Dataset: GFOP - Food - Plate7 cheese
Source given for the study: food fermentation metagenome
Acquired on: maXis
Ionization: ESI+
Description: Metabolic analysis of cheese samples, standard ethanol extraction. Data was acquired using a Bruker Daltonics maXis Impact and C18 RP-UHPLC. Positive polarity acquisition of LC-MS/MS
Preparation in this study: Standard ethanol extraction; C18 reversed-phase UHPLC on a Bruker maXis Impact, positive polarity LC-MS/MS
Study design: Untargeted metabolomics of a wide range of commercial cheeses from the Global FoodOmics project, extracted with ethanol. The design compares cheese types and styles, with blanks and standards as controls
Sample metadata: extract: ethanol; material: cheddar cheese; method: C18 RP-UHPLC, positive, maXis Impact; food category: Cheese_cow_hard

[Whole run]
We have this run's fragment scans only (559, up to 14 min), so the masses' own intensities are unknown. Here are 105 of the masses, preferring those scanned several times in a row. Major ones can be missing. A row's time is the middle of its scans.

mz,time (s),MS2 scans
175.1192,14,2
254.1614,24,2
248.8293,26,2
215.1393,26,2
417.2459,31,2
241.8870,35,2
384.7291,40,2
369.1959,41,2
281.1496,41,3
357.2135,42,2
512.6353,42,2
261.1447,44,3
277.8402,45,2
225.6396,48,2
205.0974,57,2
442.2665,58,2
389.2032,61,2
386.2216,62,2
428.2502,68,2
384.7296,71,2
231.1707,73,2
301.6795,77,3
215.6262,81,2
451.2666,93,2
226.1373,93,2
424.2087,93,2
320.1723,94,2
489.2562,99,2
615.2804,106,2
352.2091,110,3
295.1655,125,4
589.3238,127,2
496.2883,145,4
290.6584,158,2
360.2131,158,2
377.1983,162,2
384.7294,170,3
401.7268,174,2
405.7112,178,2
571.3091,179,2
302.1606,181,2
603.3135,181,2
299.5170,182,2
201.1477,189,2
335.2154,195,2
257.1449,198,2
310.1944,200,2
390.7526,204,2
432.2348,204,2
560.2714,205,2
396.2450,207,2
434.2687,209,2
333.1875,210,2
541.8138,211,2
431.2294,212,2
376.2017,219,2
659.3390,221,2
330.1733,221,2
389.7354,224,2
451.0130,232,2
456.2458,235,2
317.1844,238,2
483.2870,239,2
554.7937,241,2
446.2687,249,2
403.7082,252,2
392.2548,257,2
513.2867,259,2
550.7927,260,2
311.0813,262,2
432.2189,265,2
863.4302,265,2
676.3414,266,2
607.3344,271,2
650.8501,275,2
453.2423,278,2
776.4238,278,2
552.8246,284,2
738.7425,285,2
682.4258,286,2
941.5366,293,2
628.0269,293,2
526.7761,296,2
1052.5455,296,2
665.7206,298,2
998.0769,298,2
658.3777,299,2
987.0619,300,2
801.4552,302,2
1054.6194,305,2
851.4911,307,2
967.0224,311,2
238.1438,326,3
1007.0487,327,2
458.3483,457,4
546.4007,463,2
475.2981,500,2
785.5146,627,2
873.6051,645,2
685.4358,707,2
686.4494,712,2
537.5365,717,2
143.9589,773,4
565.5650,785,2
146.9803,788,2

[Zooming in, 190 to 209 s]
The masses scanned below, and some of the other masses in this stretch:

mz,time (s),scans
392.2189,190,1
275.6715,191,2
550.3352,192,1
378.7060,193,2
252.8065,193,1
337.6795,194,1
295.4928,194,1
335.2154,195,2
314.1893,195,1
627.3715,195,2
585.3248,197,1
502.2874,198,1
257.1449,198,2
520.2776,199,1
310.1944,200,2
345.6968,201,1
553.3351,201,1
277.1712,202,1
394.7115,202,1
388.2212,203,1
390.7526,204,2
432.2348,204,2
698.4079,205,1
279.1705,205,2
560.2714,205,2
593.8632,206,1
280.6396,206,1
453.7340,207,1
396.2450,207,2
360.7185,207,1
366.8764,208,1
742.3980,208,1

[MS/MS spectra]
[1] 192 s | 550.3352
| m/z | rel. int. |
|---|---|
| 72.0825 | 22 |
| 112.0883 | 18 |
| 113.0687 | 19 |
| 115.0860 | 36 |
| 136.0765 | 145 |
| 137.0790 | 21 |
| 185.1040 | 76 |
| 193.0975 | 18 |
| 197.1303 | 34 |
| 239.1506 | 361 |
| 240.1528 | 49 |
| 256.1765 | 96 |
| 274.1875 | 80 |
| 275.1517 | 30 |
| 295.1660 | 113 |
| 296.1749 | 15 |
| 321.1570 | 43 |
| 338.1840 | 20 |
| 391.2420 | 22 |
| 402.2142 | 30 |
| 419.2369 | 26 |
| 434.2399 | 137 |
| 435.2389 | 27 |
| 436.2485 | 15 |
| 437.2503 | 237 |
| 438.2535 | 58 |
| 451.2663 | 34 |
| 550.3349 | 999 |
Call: Assigned ions: 437.2503 C20H33N6O5+, 434.2399 C21H32N5O5+, 239.1506 C11H19N4O2+, 136.0765 C8H10NO+. C26H44N7O6+; most likely C26H43N7O6 as [M+H]+. No structure assigned. Confidence 0.99. Likely class: Polypeptides.
Ranked candidates for C26H43N7O6 [M+H]+: CC(C)CC(NC(=O)C(Cc1ccc(O)cc1)NC(=O)C(CCCN=C(N)N)NC(=O)C(N)C(C)C)C(=O)O, p=0.25 | CCC(C)C(NC(=O)C(Cc1ccc(O)cc1)NC(=O)C(CCCNC(=N)N)NC(=O)C(N)C(C)C)C(=O)O (in silico), p=0.09 | not listed, p=0.66

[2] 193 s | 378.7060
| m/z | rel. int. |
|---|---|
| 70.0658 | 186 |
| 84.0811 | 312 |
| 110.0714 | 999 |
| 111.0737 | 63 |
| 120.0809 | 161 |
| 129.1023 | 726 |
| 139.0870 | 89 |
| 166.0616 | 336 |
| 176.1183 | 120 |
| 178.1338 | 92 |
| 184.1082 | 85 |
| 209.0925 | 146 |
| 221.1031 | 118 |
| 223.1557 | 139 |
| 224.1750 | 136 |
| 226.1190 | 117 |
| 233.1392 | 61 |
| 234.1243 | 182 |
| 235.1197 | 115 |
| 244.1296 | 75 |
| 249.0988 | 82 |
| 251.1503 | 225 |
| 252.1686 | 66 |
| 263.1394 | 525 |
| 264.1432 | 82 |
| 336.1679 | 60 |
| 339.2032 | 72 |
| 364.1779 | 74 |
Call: Small ions: 139.0870 C7H11N2O+, 129.1023 C6H13N2O+, 120.0809 C8H10N+, 110.0714 C5H8N3+, 84.0811 C5H10N+. Often a marker: 120.0809 (phenylalanine immonium), 110.0714 (histidine immonium), 84.0811 (lysine or pipecolate immonium); isomers are possible.

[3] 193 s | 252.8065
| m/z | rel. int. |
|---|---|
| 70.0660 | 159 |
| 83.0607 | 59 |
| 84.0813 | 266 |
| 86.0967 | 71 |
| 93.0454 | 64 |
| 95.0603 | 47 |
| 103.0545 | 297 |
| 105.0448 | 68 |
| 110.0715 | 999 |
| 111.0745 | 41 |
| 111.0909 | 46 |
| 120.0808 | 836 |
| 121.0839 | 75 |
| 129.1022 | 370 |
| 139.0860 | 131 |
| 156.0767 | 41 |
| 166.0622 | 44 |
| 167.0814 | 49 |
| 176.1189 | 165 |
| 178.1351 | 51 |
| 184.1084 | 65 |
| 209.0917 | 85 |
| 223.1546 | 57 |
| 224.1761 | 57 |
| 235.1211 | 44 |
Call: Not annotated.

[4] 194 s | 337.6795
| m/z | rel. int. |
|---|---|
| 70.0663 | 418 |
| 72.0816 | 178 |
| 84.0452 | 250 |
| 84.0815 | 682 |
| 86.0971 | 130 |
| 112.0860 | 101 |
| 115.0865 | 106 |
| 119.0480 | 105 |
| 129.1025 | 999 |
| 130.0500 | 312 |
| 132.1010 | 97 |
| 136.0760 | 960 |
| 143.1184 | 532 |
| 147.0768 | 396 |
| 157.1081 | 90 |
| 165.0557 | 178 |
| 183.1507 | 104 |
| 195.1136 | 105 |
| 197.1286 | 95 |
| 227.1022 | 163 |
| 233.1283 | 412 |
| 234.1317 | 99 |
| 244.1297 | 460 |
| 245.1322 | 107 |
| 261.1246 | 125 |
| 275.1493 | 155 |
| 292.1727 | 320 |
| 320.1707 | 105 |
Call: Small ions: 136.0760 C8H10NO+, 130.0500 C5H8NO3+, 129.1025 C6H13N2O+, 115.0865 C5H11N2O+. Often a marker: 136.0760 (tyrosine immonium); isomers are possible.

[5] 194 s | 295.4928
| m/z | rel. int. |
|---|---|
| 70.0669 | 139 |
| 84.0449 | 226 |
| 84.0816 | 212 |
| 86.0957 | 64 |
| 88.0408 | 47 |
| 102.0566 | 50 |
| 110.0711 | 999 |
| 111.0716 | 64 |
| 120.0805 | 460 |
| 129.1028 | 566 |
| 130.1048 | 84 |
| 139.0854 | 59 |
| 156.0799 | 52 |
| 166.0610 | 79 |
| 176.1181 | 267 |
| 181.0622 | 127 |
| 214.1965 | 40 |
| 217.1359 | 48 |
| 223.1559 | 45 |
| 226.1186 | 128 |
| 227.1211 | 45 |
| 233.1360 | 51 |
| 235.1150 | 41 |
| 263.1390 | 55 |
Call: Small ions: 84.0449 C4H6NO+. Often a marker: 84.0449 (glutamate or glutamine fragment); isomers are possible.

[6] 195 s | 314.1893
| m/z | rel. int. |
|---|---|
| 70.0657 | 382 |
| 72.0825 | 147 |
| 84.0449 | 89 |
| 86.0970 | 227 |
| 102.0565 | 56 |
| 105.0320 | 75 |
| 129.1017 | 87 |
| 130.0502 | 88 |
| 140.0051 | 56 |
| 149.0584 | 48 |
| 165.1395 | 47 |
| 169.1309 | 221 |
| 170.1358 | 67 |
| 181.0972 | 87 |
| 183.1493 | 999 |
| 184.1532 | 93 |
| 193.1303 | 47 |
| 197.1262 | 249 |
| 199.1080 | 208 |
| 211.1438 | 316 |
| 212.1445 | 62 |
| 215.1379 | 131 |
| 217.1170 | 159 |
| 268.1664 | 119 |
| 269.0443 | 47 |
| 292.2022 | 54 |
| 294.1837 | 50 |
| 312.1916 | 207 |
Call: Small ions: 86.0970 C5H12N+, 84.0449 C4H6NO+, 70.0657 C4H8N+. Often a marker: 86.0970 (leucine or isoleucine immonium), 70.0657 (proline immonium); isomers are possible.

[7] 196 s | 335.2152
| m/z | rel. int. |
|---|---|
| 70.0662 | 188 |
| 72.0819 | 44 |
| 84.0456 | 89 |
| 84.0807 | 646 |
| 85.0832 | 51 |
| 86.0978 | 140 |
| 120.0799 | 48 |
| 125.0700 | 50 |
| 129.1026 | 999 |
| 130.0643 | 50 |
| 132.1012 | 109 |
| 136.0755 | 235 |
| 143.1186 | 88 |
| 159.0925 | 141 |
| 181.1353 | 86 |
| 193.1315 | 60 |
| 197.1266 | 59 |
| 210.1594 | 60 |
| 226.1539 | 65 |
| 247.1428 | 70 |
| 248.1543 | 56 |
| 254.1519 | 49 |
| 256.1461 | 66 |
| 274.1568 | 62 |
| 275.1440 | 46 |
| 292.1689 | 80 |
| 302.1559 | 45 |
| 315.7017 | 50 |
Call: Small ions: 136.0755 C8H10NO+, 129.1026 C6H13N2O+, 84.0807 C5H10N+. Often a marker: 136.0755 (tyrosine immonium), 84.0807 (lysine or pipecolate immonium); isomers are possible.

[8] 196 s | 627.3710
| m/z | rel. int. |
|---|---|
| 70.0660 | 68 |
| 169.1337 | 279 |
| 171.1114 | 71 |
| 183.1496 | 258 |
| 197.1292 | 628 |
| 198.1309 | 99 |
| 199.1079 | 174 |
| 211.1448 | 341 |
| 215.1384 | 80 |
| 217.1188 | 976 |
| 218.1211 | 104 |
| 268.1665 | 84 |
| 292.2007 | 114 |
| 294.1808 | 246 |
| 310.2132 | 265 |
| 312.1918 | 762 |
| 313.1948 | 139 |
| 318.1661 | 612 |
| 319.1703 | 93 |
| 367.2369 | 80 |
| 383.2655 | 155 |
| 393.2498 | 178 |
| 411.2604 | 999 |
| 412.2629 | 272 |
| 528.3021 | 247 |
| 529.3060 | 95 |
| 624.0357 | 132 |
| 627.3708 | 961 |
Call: Tentatively CCC(C)C(NC(=O)C1CCCN1C(=O)C(N)C(C)C)C(=O)NC(C(=O)N1CCCC1C(=O)NC(C(=O)O)C(C)O)C(C)O or a related isomer (C29H50N6O9, [M+H]+). Confidence 0.52. Likely class: Polypeptides.
Ranked candidates for C29H50N6O9 [M+H]+: CCC(C)C(NC(=O)C1CCCN1C(=O)C(N)C(C)C)C(=O)NC(C(=O)N1CCCC1C(=O)NC(C(=O)O)C(C)O)C(C)O, p=0.38 | CC(C)CC(NC(=O)C1CCCN1C(=O)C(N)C(C)C)C(=O)NC(C(=O)N1CCCC1C(=O)NC(C(=O)O)C(C)O)C(C)O (in silico), p=0.04 | not listed, p=0.58

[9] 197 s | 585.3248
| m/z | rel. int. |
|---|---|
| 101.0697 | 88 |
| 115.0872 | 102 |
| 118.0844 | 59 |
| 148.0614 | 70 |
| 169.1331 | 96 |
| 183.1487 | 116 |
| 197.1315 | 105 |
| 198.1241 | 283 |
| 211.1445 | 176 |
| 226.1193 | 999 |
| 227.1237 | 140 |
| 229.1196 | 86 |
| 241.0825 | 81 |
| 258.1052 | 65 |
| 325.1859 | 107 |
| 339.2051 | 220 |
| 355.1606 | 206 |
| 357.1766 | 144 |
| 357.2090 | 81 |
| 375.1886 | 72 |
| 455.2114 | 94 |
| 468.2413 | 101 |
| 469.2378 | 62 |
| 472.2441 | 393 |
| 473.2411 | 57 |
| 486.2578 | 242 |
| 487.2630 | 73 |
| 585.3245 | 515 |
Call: Assigned ions: 472.2441 C25H34N3O6+, 226.1193 C10H16N3O3+, 198.1241 C9H16N3O2+. C26H45N6O9+; most likely C26H44N6O9 as [M+H]+. No structure assigned. Confidence 0.97.
Ranked candidates for C26H44N6O9 [M+H]+: CC(C)CC(N)C(=O)N1CCCC1C(=O)NC(CCC(N)=O)C(=O)NC(CCC(=O)O)C(=O)NC(C(=O)O)C(C)C (in silico), p=0.11 | CCC(C)C(N)C(=O)N1CCCC1C(=O)NC(CCC(N)=O)C(=O)NC(CCC(=O)O)C(=O)NC(C(=O)O)C(C)C (in silico), p=0.06 | not listed, p=0.83

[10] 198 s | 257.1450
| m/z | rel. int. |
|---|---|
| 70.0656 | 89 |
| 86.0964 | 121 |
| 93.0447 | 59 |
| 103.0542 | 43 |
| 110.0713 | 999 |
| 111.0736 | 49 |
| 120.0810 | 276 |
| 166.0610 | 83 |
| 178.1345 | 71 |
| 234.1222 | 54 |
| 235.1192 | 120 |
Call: Small ions: 120.0810 C8H10N+, 110.0713 C5H8N3+, 93.0447 C5H5N2+, 86.0964 C5H12N+, 70.0656 C4H8N+. Often a marker: 120.0810 (phenylalanine immonium), 110.0713 (histidine immonium); isomers are possible.

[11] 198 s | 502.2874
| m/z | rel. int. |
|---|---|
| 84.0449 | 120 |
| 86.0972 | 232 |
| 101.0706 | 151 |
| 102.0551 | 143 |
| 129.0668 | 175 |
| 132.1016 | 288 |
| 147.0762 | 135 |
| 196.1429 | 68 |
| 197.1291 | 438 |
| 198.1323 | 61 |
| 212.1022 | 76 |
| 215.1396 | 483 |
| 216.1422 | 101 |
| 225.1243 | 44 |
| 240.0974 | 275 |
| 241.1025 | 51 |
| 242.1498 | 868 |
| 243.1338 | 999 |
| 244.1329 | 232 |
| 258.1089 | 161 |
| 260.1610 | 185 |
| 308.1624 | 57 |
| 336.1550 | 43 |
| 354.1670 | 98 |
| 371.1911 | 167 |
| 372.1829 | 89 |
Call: Assigned product ions: 243.1338 C11H19N2O4+, 242.1498 C11H20N3O3+, 215.1396 C10H19N2O3+. Composition C22H40N5O8+; not identified further. Confidence 0.96.

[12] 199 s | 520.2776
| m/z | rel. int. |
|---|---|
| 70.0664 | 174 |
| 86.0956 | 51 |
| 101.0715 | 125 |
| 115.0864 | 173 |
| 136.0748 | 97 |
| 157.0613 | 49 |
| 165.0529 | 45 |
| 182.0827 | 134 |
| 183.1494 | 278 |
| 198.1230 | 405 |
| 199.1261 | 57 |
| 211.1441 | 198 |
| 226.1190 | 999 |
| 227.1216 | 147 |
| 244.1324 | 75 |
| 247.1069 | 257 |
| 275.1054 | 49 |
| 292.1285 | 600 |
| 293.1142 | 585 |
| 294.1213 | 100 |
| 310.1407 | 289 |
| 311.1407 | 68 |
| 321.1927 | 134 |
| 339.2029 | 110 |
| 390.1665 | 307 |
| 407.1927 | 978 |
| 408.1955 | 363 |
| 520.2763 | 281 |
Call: C25H38N5O7+; most likely C25H37N5O7 as [M+H]+. No structure assigned. Confidence 1.00.
Ranked candidates for C25H37N5O7 [M+H]+: CCC(C)C(N)C(=O)N1CCCC1C(=O)NC(CCC(N)=O)C(=O)NC(Cc1ccc(O)cc1)C(=O)O (in silico), p=0.12 | CC(C)CC(N)C(=O)N1CCCC1C(=O)NC(CCC(N)=O)C(=O)NC(Cc1ccc(O)cc1)C(=O)O (in silico), p=0.04 | not listed, p=0.84

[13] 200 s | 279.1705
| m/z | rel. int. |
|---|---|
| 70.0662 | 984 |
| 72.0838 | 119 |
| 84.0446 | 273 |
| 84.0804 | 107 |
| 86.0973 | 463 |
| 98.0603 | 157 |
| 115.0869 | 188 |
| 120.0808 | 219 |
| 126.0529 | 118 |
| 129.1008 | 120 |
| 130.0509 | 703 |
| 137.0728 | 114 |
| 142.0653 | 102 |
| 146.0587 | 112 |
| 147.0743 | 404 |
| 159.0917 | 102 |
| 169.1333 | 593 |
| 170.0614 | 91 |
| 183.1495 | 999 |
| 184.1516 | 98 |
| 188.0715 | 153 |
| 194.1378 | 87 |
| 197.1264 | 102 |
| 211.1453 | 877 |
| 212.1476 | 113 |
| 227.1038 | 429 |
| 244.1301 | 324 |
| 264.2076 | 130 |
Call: Composition C15H23N2O3+; not identified further. This scan alone may not settle the call.

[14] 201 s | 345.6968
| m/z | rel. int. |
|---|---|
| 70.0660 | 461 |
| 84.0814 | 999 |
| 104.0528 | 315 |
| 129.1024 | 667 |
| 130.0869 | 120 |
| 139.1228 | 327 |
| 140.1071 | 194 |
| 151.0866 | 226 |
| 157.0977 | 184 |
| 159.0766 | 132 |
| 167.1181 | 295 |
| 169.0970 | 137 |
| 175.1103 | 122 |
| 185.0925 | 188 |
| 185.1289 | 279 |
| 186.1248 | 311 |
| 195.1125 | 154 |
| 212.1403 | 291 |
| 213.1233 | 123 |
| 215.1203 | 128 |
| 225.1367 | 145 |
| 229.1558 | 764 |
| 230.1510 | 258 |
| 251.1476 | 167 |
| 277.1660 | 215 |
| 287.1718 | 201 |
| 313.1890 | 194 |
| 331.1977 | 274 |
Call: Small ions: 140.1071 C8H14NO+, 139.1228 C8H15N2+, 129.1024 C6H13N2O+, 84.0814 C5H10N+. Often a marker: 84.0814 (lysine or pipecolate immonium); isomers are possible.

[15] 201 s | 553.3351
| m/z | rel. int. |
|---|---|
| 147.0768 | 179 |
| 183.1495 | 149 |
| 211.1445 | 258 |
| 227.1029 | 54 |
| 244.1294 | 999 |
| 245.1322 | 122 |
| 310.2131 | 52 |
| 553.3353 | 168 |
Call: Tentatively CC(C)CC(N)C(=O)N1CCCC1C(=O)NC(C(=O)N1CCCC1C(=O)NC(CCC(N)=O)C(=O)O)C(C)C or a related isomer (C26H44N6O7, [M+H]+). Confidence 0.54.

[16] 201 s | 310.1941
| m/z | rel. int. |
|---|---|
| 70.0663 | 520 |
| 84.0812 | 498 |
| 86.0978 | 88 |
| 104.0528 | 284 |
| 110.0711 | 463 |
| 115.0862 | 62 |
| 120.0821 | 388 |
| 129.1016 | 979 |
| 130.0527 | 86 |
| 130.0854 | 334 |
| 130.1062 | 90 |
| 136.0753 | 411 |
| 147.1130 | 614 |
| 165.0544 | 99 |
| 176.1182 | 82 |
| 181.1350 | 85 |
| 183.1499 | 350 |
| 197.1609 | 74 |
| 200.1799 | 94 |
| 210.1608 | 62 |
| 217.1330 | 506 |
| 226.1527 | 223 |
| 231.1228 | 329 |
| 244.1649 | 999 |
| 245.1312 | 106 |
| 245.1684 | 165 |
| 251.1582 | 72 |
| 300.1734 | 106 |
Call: Small ions: 115.0862 C5H11N2O+, 110.0711 C5H8N3+, 84.0812 C5H10N+. Often a marker: 110.0711 (histidine immonium), 84.0812 (lysine or pipecolate immonium); isomers are possible.

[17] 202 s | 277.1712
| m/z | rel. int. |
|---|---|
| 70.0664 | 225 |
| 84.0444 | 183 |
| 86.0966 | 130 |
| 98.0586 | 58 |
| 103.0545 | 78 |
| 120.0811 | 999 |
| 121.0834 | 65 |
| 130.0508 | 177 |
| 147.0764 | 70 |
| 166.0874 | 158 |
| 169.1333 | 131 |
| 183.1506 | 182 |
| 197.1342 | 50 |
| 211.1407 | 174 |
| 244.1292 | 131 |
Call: Small ions: 120.0811 C8H10N+, 103.0545 C8H7+, 86.0966 C5H12N+, 84.0444 C4H6NO+. Often a marker: 120.0811 (phenylalanine immonium), 84.0444 (glutamate or glutamine fragment); isomers are possible.

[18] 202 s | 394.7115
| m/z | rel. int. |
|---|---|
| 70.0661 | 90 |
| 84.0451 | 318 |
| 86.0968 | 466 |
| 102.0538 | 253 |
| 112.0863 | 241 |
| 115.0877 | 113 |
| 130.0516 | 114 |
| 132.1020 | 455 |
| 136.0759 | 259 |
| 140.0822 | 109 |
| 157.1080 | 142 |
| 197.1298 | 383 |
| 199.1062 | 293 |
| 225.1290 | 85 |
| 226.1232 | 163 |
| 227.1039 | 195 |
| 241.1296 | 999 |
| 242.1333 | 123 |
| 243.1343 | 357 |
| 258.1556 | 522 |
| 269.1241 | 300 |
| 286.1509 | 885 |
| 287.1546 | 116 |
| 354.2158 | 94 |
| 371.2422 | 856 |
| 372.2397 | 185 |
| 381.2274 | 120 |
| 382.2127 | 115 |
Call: Small ions: 157.1080 C6H13N4O+, 140.0822 C6H10N3O+, 136.0759 C8H10NO+, 132.1020 C6H14NO2+, 86.0968 C5H12N+. Often a marker: 136.0759 (tyrosine immonium), 86.0968 (leucine or isoleucine immonium); isomers are possible.

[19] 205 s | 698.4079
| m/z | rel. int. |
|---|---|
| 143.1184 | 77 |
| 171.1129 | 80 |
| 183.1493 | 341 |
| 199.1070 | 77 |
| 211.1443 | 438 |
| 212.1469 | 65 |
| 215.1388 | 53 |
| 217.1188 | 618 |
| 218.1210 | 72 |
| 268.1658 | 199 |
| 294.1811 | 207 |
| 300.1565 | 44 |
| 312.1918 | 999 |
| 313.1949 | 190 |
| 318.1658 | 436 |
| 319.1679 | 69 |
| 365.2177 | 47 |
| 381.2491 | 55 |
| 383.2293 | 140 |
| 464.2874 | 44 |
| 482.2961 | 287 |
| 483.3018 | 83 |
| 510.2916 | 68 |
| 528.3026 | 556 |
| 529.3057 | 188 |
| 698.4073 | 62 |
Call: C32H56N7O10+; most likely C32H55N7O10 as [M+H]+. No structure assigned. Confidence 0.99. Likely class: Polypeptides.

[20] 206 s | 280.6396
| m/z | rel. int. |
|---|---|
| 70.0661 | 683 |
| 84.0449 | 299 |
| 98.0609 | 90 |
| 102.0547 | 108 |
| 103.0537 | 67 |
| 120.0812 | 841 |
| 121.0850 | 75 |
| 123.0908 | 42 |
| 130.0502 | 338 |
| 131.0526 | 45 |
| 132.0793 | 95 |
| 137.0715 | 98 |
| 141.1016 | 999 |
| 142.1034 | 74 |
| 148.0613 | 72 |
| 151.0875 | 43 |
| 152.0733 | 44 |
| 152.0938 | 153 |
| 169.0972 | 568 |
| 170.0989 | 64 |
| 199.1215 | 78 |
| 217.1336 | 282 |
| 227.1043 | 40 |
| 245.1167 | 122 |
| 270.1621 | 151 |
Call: Not annotated.

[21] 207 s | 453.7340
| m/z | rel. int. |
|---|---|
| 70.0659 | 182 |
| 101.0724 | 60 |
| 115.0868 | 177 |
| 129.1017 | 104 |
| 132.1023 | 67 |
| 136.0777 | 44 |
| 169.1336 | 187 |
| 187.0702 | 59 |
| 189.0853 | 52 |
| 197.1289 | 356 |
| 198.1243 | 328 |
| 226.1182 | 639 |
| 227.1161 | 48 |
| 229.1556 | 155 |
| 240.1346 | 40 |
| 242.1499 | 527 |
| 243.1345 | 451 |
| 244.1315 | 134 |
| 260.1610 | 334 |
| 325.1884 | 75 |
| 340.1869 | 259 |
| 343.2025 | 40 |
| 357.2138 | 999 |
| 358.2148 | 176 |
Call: Small ions: 169.1336 C9H17N2O+, 132.1023 C6H14NO2+, 115.0868 C5H11N2O+.

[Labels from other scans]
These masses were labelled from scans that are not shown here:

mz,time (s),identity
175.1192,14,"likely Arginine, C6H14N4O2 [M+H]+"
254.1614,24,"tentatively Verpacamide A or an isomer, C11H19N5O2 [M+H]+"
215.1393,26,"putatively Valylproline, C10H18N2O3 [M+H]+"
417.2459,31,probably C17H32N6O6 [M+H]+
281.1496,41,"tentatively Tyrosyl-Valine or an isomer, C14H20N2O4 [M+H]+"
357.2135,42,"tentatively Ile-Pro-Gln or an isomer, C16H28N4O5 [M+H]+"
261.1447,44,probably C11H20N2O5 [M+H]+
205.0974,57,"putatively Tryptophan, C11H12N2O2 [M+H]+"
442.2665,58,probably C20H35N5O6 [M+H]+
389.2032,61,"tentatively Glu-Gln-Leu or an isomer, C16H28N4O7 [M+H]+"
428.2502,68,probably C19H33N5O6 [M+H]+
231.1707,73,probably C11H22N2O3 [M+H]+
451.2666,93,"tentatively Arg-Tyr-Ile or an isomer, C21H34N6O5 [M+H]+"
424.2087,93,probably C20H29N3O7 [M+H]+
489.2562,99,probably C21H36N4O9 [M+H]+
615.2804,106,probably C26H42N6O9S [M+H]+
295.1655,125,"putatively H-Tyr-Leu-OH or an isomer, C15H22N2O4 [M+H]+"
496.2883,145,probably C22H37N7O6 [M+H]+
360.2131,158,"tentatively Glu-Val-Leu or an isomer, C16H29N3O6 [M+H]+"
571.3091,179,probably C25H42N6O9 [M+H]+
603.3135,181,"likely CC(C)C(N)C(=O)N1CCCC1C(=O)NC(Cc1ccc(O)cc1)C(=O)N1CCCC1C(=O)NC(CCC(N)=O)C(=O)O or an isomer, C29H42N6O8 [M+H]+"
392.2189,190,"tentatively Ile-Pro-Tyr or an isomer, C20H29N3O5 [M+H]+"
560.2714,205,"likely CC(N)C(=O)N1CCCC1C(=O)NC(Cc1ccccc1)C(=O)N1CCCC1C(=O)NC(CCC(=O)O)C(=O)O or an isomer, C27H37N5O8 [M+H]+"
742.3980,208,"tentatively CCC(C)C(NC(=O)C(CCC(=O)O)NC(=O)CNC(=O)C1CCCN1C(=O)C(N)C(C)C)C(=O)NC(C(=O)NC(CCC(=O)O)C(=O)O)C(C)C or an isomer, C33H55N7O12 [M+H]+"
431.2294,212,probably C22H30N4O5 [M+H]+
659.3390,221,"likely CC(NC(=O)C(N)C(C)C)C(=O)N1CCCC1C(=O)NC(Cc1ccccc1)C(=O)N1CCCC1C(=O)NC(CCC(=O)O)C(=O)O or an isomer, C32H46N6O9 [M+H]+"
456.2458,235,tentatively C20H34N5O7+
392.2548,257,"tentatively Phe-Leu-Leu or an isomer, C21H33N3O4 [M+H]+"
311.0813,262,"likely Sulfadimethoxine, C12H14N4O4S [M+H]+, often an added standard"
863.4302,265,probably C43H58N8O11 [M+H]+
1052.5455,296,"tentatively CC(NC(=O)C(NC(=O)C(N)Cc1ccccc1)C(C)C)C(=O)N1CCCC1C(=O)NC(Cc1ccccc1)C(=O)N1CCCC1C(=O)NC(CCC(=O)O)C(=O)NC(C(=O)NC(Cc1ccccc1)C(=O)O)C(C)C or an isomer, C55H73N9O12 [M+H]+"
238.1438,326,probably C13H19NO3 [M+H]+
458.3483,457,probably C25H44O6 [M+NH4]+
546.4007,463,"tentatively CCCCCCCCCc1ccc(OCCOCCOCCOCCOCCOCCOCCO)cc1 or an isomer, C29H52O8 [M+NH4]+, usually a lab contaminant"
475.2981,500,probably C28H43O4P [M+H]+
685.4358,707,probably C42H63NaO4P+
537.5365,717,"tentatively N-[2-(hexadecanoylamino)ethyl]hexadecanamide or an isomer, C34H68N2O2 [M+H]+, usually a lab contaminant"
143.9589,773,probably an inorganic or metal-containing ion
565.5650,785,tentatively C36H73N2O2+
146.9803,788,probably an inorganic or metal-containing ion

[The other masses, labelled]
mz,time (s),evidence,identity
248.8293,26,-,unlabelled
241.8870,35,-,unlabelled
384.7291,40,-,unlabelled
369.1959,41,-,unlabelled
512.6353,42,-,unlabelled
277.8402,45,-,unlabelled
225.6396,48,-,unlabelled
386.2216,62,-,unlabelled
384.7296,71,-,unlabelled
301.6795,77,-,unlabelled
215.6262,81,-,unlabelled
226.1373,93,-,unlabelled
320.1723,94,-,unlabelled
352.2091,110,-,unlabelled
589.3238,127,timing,probably [2M+H]+ of the molecule that gives 295.1655 (putatively H-Tyr-Leu-OH or an isomer)
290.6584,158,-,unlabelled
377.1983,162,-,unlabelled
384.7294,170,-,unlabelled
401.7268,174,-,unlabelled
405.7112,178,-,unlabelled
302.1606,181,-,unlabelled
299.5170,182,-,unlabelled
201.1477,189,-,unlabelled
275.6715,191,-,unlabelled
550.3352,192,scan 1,probably C26H43N7O6 [M+H]+
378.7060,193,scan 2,unlabelled
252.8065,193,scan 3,unlabelled
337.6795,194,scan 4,unlabelled
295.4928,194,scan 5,unlabelled
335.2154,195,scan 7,unlabelled
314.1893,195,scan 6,unlabelled
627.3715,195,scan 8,"tentatively CCC(C)C(NC(=O)C1CCCN1C(=O)C(N)C(C)C)C(=O)NC(C(=O)N1CCCC1C(=O)NC(C(=O)O)C(C)O)C(C)O or an isomer, C29H50N6O9 [M+H]+"
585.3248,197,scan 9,probably C26H44N6O9 [M+H]+
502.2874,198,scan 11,C22H40N5O8+
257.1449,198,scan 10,unlabelled
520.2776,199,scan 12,probably C25H37N5O7 [M+H]+
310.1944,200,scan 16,unlabelled
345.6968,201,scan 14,unlabelled
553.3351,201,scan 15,"tentatively CC(C)CC(N)C(=O)N1CCCC1C(=O)NC(C(=O)N1CCCC1C(=O)NC(CCC(N)=O)C(=O)O)C(C)C or an isomer, C26H44N6O7 [M+H]+"
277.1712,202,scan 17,unlabelled
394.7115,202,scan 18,unlabelled
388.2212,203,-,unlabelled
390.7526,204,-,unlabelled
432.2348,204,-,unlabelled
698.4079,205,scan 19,probably C32H55N7O10 [M+H]+
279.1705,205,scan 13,probably C15H23N2O3+
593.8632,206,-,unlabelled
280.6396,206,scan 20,unlabelled
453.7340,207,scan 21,unlabelled
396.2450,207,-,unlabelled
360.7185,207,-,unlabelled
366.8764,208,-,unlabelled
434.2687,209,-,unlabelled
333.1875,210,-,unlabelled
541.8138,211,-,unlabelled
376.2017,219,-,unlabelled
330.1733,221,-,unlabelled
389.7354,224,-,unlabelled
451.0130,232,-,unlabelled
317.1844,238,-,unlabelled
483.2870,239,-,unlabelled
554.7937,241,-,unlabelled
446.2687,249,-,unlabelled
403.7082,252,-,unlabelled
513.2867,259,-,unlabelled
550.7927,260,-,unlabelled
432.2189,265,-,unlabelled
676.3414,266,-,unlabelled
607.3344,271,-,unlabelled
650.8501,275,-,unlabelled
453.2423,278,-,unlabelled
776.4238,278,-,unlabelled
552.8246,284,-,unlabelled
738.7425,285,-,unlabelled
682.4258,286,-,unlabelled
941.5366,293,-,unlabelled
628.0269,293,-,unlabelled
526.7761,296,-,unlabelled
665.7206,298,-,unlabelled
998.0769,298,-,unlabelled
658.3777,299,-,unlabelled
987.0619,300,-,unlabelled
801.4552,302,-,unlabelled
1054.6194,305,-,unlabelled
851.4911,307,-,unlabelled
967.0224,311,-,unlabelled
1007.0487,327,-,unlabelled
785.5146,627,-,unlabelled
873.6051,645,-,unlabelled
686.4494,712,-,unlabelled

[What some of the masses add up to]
- At 125 s, 2 masses probably come from one molecule, putatively H-Tyr-Leu-OH or an isomer (C15H22N2O4): 295.1655 [M+H]+ and 589.3238 [2M+H]+.